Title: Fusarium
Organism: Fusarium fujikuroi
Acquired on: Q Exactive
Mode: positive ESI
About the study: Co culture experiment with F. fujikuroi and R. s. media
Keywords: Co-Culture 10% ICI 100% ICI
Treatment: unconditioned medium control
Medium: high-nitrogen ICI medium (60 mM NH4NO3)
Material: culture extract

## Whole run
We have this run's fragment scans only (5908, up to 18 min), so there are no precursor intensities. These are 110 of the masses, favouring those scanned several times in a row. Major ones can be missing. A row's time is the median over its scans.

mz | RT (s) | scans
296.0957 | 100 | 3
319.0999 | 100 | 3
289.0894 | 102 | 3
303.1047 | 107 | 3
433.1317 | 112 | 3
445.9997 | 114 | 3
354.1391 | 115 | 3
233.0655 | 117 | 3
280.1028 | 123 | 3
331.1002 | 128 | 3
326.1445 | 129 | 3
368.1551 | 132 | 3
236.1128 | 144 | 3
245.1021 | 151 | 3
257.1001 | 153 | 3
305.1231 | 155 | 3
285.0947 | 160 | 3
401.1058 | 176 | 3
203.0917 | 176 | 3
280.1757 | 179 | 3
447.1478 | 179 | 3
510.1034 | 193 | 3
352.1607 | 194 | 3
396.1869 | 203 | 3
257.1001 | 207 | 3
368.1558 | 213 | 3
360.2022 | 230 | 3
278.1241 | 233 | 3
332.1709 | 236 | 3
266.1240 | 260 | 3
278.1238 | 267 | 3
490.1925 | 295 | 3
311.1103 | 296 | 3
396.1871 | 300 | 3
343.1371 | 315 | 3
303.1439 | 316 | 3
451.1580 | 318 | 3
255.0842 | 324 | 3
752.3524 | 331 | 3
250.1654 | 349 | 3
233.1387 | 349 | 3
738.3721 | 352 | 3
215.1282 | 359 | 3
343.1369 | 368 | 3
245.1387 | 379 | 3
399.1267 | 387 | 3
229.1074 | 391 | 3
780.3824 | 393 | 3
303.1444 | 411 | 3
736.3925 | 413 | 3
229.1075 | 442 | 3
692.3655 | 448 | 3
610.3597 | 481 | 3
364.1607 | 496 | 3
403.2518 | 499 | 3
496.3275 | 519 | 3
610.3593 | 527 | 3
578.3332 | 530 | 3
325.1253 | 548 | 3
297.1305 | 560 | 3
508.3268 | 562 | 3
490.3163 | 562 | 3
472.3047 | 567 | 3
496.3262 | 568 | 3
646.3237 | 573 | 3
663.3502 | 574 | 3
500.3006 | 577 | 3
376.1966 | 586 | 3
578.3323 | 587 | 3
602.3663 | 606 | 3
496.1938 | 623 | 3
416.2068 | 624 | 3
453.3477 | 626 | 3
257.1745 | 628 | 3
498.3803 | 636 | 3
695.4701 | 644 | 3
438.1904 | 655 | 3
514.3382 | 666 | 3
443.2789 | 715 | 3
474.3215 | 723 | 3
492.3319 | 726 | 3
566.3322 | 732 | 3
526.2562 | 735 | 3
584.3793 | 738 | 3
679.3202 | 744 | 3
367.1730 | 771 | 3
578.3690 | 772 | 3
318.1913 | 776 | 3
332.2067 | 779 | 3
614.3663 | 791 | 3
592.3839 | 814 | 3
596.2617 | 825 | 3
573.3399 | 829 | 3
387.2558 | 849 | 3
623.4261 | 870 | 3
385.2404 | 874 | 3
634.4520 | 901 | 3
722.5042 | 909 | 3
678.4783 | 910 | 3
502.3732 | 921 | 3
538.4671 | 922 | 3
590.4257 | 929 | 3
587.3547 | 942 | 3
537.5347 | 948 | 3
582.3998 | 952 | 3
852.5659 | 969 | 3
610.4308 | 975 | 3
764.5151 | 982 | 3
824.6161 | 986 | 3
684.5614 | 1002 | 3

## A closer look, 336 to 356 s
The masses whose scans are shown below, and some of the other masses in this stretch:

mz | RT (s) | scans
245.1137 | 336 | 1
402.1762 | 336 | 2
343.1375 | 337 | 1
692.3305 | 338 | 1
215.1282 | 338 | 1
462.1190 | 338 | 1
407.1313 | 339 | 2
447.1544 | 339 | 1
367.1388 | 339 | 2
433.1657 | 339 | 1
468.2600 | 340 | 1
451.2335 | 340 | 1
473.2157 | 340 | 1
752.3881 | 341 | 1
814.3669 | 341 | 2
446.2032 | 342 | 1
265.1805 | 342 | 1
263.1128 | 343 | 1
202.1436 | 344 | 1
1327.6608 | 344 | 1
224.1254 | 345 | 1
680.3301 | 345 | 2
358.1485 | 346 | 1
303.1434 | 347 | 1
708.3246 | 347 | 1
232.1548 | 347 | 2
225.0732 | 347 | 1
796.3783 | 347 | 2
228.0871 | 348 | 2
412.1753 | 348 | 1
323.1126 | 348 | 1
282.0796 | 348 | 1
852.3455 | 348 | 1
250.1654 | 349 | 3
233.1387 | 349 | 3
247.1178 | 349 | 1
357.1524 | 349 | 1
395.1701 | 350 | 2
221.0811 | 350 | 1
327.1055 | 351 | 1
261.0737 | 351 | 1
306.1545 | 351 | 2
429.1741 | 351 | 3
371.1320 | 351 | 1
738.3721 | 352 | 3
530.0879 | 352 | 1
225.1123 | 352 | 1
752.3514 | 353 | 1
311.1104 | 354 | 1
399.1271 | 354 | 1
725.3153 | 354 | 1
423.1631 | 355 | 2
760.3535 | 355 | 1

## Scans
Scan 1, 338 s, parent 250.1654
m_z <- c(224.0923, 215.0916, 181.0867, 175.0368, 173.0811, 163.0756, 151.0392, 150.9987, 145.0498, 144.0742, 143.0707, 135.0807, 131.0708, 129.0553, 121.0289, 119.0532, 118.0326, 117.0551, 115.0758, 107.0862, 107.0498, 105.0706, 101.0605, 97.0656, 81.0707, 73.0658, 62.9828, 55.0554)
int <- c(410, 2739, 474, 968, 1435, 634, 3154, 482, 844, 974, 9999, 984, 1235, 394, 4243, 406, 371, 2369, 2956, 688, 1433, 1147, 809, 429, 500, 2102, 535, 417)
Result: Tentative composition C11H24NO5+. Confidence 0.79.
Assigned peaks: 55.0554 C4H7+; 73.0658 C4H9O+; 81.0707 C6H9+; 97.0656 C6H9O+; 101.0605 C5H9O2+; 105.0706 C8H9+; 107.0498 C7H7O+; 107.0862 C8H11+; 115.0758 C6H11O2+; 117.0551 C5H9O3+; 121.0289 C7H5O2+; 131.0708 C6H11O3+; 135.0807 C9H11O+; 173.0811 C8H13O4+

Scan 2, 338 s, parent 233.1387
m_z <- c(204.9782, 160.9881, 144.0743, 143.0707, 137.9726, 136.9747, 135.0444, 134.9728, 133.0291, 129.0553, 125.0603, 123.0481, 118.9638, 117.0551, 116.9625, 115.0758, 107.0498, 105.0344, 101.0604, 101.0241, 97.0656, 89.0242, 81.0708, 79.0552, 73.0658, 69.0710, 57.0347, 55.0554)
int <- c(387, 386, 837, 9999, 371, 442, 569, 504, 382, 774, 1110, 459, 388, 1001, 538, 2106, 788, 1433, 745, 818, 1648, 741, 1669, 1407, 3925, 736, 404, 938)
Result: Tentative composition C11H21O5+. The call may need more than this one scan. Confidence 0.69.
Assigned peaks: 55.0554 C4H7+; 57.0347 C3H5O+; 69.0710 C5H9+; 73.0658 C4H9O+; 79.0552 C6H7+; 81.0708 C6H9+; 89.0242 C3H5O3+; 97.0656 C6H9O+; 101.0241 C4H5O3+; 101.0604 C5H9O2+; 105.0344 C7H5O+; 107.0498 C7H7O+; 115.0758 C6H11O2+; 117.0551 C5H9O3+; 125.0603 C7H9O2+; 129.0553 C6H9O3+; 135.0444 C8H7O2+

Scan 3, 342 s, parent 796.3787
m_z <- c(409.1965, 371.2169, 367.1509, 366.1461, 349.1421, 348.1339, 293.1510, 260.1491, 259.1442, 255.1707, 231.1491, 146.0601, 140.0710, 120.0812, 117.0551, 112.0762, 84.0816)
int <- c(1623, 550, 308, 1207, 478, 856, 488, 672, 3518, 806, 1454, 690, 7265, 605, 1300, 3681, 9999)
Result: Fragments with one fitting formula: 120.0812 C8H10N+, 117.0551 C5H9O3+, 112.0762 C6H10NO+, 84.0816 C5H10N+. Formula: undetermined. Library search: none.

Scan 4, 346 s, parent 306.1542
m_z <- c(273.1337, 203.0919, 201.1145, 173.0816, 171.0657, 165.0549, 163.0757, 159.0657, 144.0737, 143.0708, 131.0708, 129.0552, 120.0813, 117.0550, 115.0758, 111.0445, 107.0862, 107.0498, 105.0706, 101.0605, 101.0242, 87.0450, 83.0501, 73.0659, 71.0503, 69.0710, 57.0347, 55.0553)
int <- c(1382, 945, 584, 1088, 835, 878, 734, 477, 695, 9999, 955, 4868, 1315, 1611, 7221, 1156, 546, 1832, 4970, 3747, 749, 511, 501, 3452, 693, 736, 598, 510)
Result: Tentative composition C13H24NO7+. Confidence 0.67.
Assigned peaks: 55.0553 C4H7+; 57.0347 C3H5O+; 69.0710 C5H9+; 71.0503 C4H7O+; 73.0659 C4H9O+; 83.0501 C5H7O+; 87.0450 C4H7O2+; 101.0242 C4H5O3+; 101.0605 C5H9O2+; 105.0706 C8H9+; 107.0498 C7H7O+; 107.0862 C8H11+; 111.0445 C6H7O2+; 115.0758 C6H11O2+; 117.0550 C5H9O3+; 129.0552 C6H9O3+; 131.0708 C6H11O3+; 159.0657 C7H11O4+; 163.0757 C10H11O2+; 165.0549 C9H9O3+; 171.0657 C8H11O4+; 173.0816 C8H13O4+; 203.0919 C9H15O5+

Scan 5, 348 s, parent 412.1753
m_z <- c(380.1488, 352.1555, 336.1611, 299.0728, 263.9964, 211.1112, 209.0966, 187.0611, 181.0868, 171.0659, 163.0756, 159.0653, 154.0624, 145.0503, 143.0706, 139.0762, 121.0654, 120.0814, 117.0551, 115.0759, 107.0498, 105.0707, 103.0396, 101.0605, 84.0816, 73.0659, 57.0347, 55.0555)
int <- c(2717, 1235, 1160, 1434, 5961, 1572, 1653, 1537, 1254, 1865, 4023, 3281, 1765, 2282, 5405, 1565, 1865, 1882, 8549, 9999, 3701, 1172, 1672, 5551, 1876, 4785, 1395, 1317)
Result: Tentative composition C23H26NO6+. Confidence 0.52.
Assigned peaks: 57.0347 C3H5O+; 73.0659 C4H9O+; 84.0816 C5H10N+; 101.0605 C5H9O2+; 103.0396 C4H7O3+; 105.0707 C8H9+; 107.0498 C7H7O+; 115.0759 C6H11O2+; 117.0551 C5H9O3+; 120.0814 C8H10N+; 121.0654 C8H9O+; 139.0762 C8H11O2+; 145.0503 C6H9O4+; 154.0624 C8H10O3+•; 159.0653 C7H11O4+; 163.0756 C10H11O2+; 171.0659 C8H11O4+; 181.0868 C10H13O3+; 187.0611 C8H11O5+; 209.0966 C15H13O+; 299.0728 C20H11O3+; 336.1611 C21H22NO3+ (C2H4O3 lost); 352.1555 C21H22NO4+ (C2H4O2 lost); 380.1488 C22H22NO5+ (CH4O lost)

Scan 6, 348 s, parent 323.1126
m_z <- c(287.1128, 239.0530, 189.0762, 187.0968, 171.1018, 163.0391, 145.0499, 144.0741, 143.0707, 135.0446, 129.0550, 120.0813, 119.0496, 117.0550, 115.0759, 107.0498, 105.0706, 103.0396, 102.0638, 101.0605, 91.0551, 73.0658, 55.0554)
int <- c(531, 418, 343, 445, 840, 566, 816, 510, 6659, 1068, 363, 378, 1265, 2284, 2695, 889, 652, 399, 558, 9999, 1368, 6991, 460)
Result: Tentative composition C16H19O7+. Confidence 0.72.
Assigned peaks: 55.0554 C4H7+; 73.0658 C4H9O+; 91.0551 C7H7+; 101.0605 C5H9O2+; 105.0706 C8H9+; 107.0498 C7H7O+; 115.0759 C6H11O2+; 117.0550 C5H9O3+; 119.0496 C8H7O+; 135.0446 C8H7O2+; 145.0499 C6H9O4+; 163.0391 C9H7O3+; 171.1018 C9H15O3+; 187.0968 C9H15O4+

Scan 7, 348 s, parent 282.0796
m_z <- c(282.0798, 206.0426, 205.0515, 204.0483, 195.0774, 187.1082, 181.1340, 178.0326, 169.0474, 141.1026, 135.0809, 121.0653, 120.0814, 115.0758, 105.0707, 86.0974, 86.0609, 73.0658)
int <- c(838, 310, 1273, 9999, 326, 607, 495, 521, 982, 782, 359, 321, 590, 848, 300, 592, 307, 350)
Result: Fragments with one fitting formula: 120.0814 C8H10N+, 86.0974 C5H12N+. Formula: undetermined. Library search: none.

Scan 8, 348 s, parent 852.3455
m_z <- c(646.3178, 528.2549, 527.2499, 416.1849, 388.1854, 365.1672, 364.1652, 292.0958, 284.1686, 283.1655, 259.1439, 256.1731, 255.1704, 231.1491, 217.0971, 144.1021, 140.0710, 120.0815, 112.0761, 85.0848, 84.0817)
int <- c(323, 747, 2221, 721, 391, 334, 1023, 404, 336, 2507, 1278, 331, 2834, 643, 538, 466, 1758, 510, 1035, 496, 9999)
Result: Fragments with one fitting formula: 120.0815 C8H10N+, 84.0817 C5H10N+. Formula: undetermined. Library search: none.

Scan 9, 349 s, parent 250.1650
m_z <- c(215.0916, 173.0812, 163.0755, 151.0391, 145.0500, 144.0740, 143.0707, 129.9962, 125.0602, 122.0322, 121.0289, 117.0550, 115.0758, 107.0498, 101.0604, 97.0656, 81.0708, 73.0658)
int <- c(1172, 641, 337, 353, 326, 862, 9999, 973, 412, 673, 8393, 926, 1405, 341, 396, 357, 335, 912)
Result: Tentative composition C11H24NO5+.

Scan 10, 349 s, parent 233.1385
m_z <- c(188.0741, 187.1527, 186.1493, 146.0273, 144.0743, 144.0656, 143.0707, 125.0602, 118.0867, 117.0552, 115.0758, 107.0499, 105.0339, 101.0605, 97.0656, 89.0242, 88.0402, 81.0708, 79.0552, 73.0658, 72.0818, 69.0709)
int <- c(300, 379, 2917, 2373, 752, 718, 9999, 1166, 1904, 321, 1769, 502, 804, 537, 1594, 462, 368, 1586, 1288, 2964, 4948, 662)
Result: Tentative composition C11H21O5+. The call may need more than this one scan. Confidence 0.76.
Assigned peaks: 69.0709 C5H9+; 73.0658 C4H9O+; 79.0552 C6H7+; 81.0708 C6H9+; 89.0242 C3H5O3+; 97.0656 C6H9O+; 101.0605 C5H9O2+; 105.0339 C7H5O+; 107.0499 C7H7O+; 115.0758 C6H11O2+; 125.0602 C7H9O2+

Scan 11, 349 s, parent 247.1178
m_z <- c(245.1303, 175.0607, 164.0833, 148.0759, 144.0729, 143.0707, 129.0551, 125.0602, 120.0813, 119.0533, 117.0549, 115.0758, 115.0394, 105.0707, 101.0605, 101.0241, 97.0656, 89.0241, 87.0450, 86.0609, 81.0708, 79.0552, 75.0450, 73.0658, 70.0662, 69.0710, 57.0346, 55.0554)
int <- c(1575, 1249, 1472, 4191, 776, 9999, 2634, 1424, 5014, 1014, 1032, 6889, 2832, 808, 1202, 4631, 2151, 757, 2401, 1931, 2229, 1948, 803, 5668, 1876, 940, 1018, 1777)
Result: Losses from the precursor: C5H8O4 to 115.0758, C6H10O4 to 101.0605. Fragments with one fitting formula: 125.0602 C7H9O2+, 120.0813 C8H10N+, 117.0549 C5H9O3+, 115.0394 C5H7O3+, 105.0707 C8H9+, 101.0605 C5H9O2+, 101.0241 C4H5O3+, 97.0656 C6H9O+, 89.0241 C3H5O3+, 87.0450 C4H7O2+, 86.0609 C4H8NO+, 81.0708 C6H9+, 79.0552 C6H7+, 75.0450 C3H7O2+, 73.0658 C4H9O+, 70.0662 C4H8N+, 69.0710 C5H9+, 57.0346 C3H5O+, 55.0554 C4H7+. Formula: undetermined. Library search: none.

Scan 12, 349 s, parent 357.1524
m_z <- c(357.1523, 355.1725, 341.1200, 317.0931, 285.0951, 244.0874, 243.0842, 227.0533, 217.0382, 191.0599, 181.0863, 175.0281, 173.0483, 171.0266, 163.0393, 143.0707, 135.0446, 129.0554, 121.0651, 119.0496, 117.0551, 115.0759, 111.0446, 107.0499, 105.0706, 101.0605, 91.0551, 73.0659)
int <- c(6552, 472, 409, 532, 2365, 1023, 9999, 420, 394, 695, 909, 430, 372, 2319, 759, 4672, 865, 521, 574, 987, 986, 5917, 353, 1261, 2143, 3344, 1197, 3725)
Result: Fragments with one fitting formula: 129.0554 C6H9O3+, 117.0551 C5H9O3+, 115.0759 C6H11O2+, 107.0499 C7H7O+, 105.0706 C8H9+, 101.0605 C5H9O2+, 91.0551 C7H7+, 73.0659 C4H9O+. Tentative formulas, best first: C15H26NaO8+ 0.25. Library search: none.

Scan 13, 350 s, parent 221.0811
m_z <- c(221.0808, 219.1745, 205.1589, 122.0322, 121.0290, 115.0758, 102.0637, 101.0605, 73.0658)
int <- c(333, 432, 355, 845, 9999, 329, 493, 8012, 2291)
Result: Tentative composition C12H13O4+. A better scan would help confirm this. Confidence 0.83.
Assigned peaks: 73.0658 C4H9O+; 101.0605 C5H9O2+; 121.0290 C7H5O2+; 221.0808 precursor

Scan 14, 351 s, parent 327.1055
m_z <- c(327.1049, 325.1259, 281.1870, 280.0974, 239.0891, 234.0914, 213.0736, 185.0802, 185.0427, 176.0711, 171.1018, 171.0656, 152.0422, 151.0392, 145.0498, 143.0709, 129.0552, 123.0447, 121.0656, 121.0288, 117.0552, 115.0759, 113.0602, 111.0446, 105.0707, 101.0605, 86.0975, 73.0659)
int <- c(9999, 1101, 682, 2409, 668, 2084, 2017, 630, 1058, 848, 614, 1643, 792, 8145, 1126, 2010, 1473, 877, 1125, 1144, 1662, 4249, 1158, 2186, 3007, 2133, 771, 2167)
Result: Tentative composition C13H20NaO8+. This ion alone may not settle the call. Confidence 0.70.
Assigned peaks: 73.0659 C4H9O+; 101.0605 C5H9O2+; 105.0707 C8H9+; 111.0446 C6H7O2+; 113.0602 C6H9O2+; 115.0759 C6H11O2+; 117.0552 C5H9O3+; 121.0288 C7H5O2+; 121.0656 C8H9O+; 123.0447 C7H7O2+; 129.0552 C6H9O3+; 145.0498 C6H9O4+; 151.0392 C8H7O3+; 171.0656 C8H11O4+; 171.1018 C9H15O3+; 185.0427 C6H10NaO5+; 213.0736 C8H14NaO5+; 239.0891 C10H16NaO5+ (C3H4O3 lost); 327.1049 precursor

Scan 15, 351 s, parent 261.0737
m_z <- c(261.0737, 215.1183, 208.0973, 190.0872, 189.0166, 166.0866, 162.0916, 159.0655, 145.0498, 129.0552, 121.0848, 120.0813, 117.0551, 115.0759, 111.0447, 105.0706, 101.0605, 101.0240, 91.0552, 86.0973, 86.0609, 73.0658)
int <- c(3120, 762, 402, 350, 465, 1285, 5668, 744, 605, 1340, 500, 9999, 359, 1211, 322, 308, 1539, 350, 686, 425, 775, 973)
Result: Fragments with one fitting formula: 129.0552 C6H9O3+, 115.0759 C6H11O2+, 101.0605 C5H9O2+, 91.0552 C7H7+, 86.0609 C4H8NO+, 73.0658 C4H9O+. Formula: undetermined. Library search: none.

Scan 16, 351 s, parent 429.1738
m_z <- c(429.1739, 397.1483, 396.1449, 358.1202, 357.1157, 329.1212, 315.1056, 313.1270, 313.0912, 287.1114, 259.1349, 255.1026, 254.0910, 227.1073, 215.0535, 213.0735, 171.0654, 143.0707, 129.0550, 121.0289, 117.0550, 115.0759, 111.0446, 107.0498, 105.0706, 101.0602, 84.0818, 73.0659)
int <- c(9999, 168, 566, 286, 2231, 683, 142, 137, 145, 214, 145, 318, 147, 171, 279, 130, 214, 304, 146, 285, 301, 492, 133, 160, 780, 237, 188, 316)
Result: Fragments with one fitting formula: 117.0550 C5H9O3+, 115.0759 C6H11O2+, 111.0446 C6H7O2+, 107.0498 C7H7O+, 105.0706 C8H9+, 101.0602 C5H9O2+, 84.0818 C5H10N+, 73.0659 C4H9O+. Formula: undetermined. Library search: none.

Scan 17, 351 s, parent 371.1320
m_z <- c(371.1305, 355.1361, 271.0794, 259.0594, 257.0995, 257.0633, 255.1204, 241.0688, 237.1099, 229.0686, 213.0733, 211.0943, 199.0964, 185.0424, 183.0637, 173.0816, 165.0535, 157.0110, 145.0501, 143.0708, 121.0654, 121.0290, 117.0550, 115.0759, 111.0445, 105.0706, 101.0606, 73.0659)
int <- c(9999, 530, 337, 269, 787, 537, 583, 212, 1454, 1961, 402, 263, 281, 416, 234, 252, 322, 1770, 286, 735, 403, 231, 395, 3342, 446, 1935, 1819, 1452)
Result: Fragments with one fitting formula: 121.0654 C8H9O+, 117.0550 C5H9O3+, 115.0759 C6H11O2+, 105.0706 C8H9+, 101.0606 C5H9O2+, 73.0659 C4H9O+. Tentative formulas, best first: C15H24NaO9+ 0.16. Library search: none.

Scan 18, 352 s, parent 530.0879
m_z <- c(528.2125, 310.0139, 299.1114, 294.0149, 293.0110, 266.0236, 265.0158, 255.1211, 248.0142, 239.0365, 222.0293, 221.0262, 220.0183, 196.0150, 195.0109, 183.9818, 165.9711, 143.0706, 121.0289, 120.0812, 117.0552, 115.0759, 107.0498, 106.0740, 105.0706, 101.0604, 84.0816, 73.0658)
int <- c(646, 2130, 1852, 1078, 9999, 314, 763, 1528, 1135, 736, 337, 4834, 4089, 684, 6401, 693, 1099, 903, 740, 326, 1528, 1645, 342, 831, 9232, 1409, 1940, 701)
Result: Fragments with one fitting formula: 117.0552 C5H9O3+, 115.0759 C6H11O2+, 105.0706 C8H9+, 101.0604 C5H9O2+, 84.0816 C5H10N+, 73.0658 C4H9O+. Formula: undetermined. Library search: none.

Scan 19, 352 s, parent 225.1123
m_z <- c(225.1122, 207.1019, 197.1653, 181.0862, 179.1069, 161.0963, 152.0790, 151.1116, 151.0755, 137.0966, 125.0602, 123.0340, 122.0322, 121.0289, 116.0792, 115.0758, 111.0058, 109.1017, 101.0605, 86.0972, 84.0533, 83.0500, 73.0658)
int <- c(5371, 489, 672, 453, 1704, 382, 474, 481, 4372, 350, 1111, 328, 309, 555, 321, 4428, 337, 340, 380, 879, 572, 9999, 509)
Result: Likely formula C12H16O4 ([M+H]+, ion C12H17O4+). Confidence 0.92.
Assigned peaks: 73.0658 C4H9O+; 83.0500 C5H7O+; 115.0758 C6H11O2+; 121.0289 C7H5O2+; 125.0602 C7H9O2+; 151.0755 C9H11O2+ (C3H6O2 lost); 151.1116 C10H15O+ (C2H2O3 lost); 179.1069 C11H15O2+ (CH2O2 lost); 181.0862 C10H13O3+ (C2H4O lost); 207.1019 C12H15O3+ (H2O lost); 225.1122 precursor

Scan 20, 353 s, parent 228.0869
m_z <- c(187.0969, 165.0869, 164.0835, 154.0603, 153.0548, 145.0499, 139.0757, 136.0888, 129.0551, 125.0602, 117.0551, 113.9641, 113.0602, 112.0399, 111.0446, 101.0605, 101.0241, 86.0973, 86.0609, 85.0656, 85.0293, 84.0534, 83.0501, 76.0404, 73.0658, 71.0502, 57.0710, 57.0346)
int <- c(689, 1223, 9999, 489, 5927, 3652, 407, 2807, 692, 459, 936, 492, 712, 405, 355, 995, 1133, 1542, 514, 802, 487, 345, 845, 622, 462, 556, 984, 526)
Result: Losses from the precursor: C2H5NO2 to 153.0548. Tentative formulas, best first: C10H14NO5+ 0.84. The first would be C10H13NO5 as [M+H]+. If C10H14NO5+: assigned product ions: 153.0548 C8H9O3+, 145.0499 C6H9O4+, 139.0757 C8H11O2+, 129.0551 C6H9O3+, 125.0602 C7H9O2+, 117.0551 C5H9O3+, 113.0602 C6H9O2+, 112.0399 C5H6NO2+, 101.0605 C5H9O2+, 101.0241 C4H5O3+, 86.0609 C4H8NO+, 85.0656 C5H9O+, 85.0293 C4H5O2+, 83.0501 C5H7O+, 76.0404 C2H6NO2+, 73.0658 C4H9O+, 71.0502 C4H7O+, 57.0710 C4H9+, 57.0346 C3H5O+. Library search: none.

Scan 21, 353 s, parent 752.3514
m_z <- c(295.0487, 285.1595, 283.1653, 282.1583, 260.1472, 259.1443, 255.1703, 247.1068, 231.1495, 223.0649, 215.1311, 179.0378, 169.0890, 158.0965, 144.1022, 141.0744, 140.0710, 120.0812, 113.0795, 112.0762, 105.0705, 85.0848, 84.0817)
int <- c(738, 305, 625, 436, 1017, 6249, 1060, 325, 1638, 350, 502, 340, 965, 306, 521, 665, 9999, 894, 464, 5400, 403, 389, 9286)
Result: Fragments with one fitting formula: 120.0812 C8H10N+, 112.0762 C6H10NO+, 84.0817 C5H10N+. Formula: undetermined. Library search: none.

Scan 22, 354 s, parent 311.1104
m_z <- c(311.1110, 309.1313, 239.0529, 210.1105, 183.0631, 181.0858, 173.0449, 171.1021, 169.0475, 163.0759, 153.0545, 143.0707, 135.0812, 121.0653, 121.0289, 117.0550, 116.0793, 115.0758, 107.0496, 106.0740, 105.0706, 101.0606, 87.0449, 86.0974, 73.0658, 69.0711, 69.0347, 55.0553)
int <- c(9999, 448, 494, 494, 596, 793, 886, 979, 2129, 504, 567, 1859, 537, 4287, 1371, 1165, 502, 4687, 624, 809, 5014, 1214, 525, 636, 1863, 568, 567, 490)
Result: Fragments with one fitting formula: 135.0812 C9H11O+, 121.0653 C8H9O+, 117.0550 C5H9O3+, 115.0758 C6H11O2+, 107.0496 C7H7O+, 105.0706 C8H9+, 101.0606 C5H9O2+, 87.0449 C4H7O2+, 86.0974 C5H12N+, 73.0658 C4H9O+, 69.0711 C5H9+, 55.0553 C4H7+. Formula: undetermined. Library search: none.

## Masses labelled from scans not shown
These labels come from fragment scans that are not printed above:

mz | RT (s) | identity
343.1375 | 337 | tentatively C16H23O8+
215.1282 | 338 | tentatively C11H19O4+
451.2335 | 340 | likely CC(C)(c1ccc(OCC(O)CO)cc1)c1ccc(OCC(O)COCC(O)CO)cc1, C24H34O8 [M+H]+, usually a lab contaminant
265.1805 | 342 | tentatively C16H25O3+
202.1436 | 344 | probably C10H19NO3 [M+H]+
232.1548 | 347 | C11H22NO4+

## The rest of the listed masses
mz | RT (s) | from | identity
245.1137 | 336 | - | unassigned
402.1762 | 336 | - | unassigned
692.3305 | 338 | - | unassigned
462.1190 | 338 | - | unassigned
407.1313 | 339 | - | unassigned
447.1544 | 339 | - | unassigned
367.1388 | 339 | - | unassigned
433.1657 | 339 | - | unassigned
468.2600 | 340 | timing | probably [M+NH4]+ of the molecule that gives 451.2335 (C24H34O8), usually a lab contaminant
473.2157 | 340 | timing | probably [M+Na]+ of the molecule that gives 451.2335 (C24H34O8), usually a lab contaminant
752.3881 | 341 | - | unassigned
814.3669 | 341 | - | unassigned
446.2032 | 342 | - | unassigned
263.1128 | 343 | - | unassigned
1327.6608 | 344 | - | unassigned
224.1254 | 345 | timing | probably [M+Na]+ of the molecule that gives 202.1436 (C10H19NO3)
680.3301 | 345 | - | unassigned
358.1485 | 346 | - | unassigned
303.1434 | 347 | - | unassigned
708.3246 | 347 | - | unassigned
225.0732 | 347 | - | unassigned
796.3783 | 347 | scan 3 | unassigned
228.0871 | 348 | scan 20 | unassigned
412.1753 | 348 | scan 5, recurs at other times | tentatively C23H26NO6+ (perhaps background, or a peak's tail)
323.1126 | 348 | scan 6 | tentatively C16H19O7+
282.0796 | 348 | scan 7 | unassigned
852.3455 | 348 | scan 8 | unassigned
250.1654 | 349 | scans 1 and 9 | tentatively C11H24NO5+
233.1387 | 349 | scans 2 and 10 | tentatively C11H21O5+
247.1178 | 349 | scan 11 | unassigned
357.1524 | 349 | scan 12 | unassigned
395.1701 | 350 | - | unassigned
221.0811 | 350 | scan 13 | tentatively C12H13O4+
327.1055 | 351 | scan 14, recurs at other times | tentatively C13H20NaO8+ (perhaps background, or a peak's tail)
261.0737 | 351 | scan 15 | unassigned
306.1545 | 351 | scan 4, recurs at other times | tentatively C13H24NO7+ (perhaps background, or a peak's tail)
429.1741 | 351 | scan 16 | unassigned
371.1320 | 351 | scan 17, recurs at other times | unassigned (perhaps background, or a peak's tail)
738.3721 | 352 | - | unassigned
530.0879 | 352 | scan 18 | unassigned
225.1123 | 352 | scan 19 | probably C12H16O4 [M+H]+
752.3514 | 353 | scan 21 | unassigned
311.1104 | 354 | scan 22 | unassigned
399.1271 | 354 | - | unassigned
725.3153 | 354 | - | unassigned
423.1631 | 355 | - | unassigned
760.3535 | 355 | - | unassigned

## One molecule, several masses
- At 340 s, 3 masses probably come from one molecule, likely CC(C)(c1ccc(OCC(O)CO)cc1)c1ccc(OCC(O)COCC(O)CO)cc1 (C24H34O8), usually a lab contaminant: 451.2335 [M+H]+, 473.2157 [M+Na]+ and 468.2600 [M+NH4]+.
- At 344 s, 2 masses probably come from one molecule, C10H19NO3: 202.1436 [M+H]+ and 224.1254 [M+Na]+.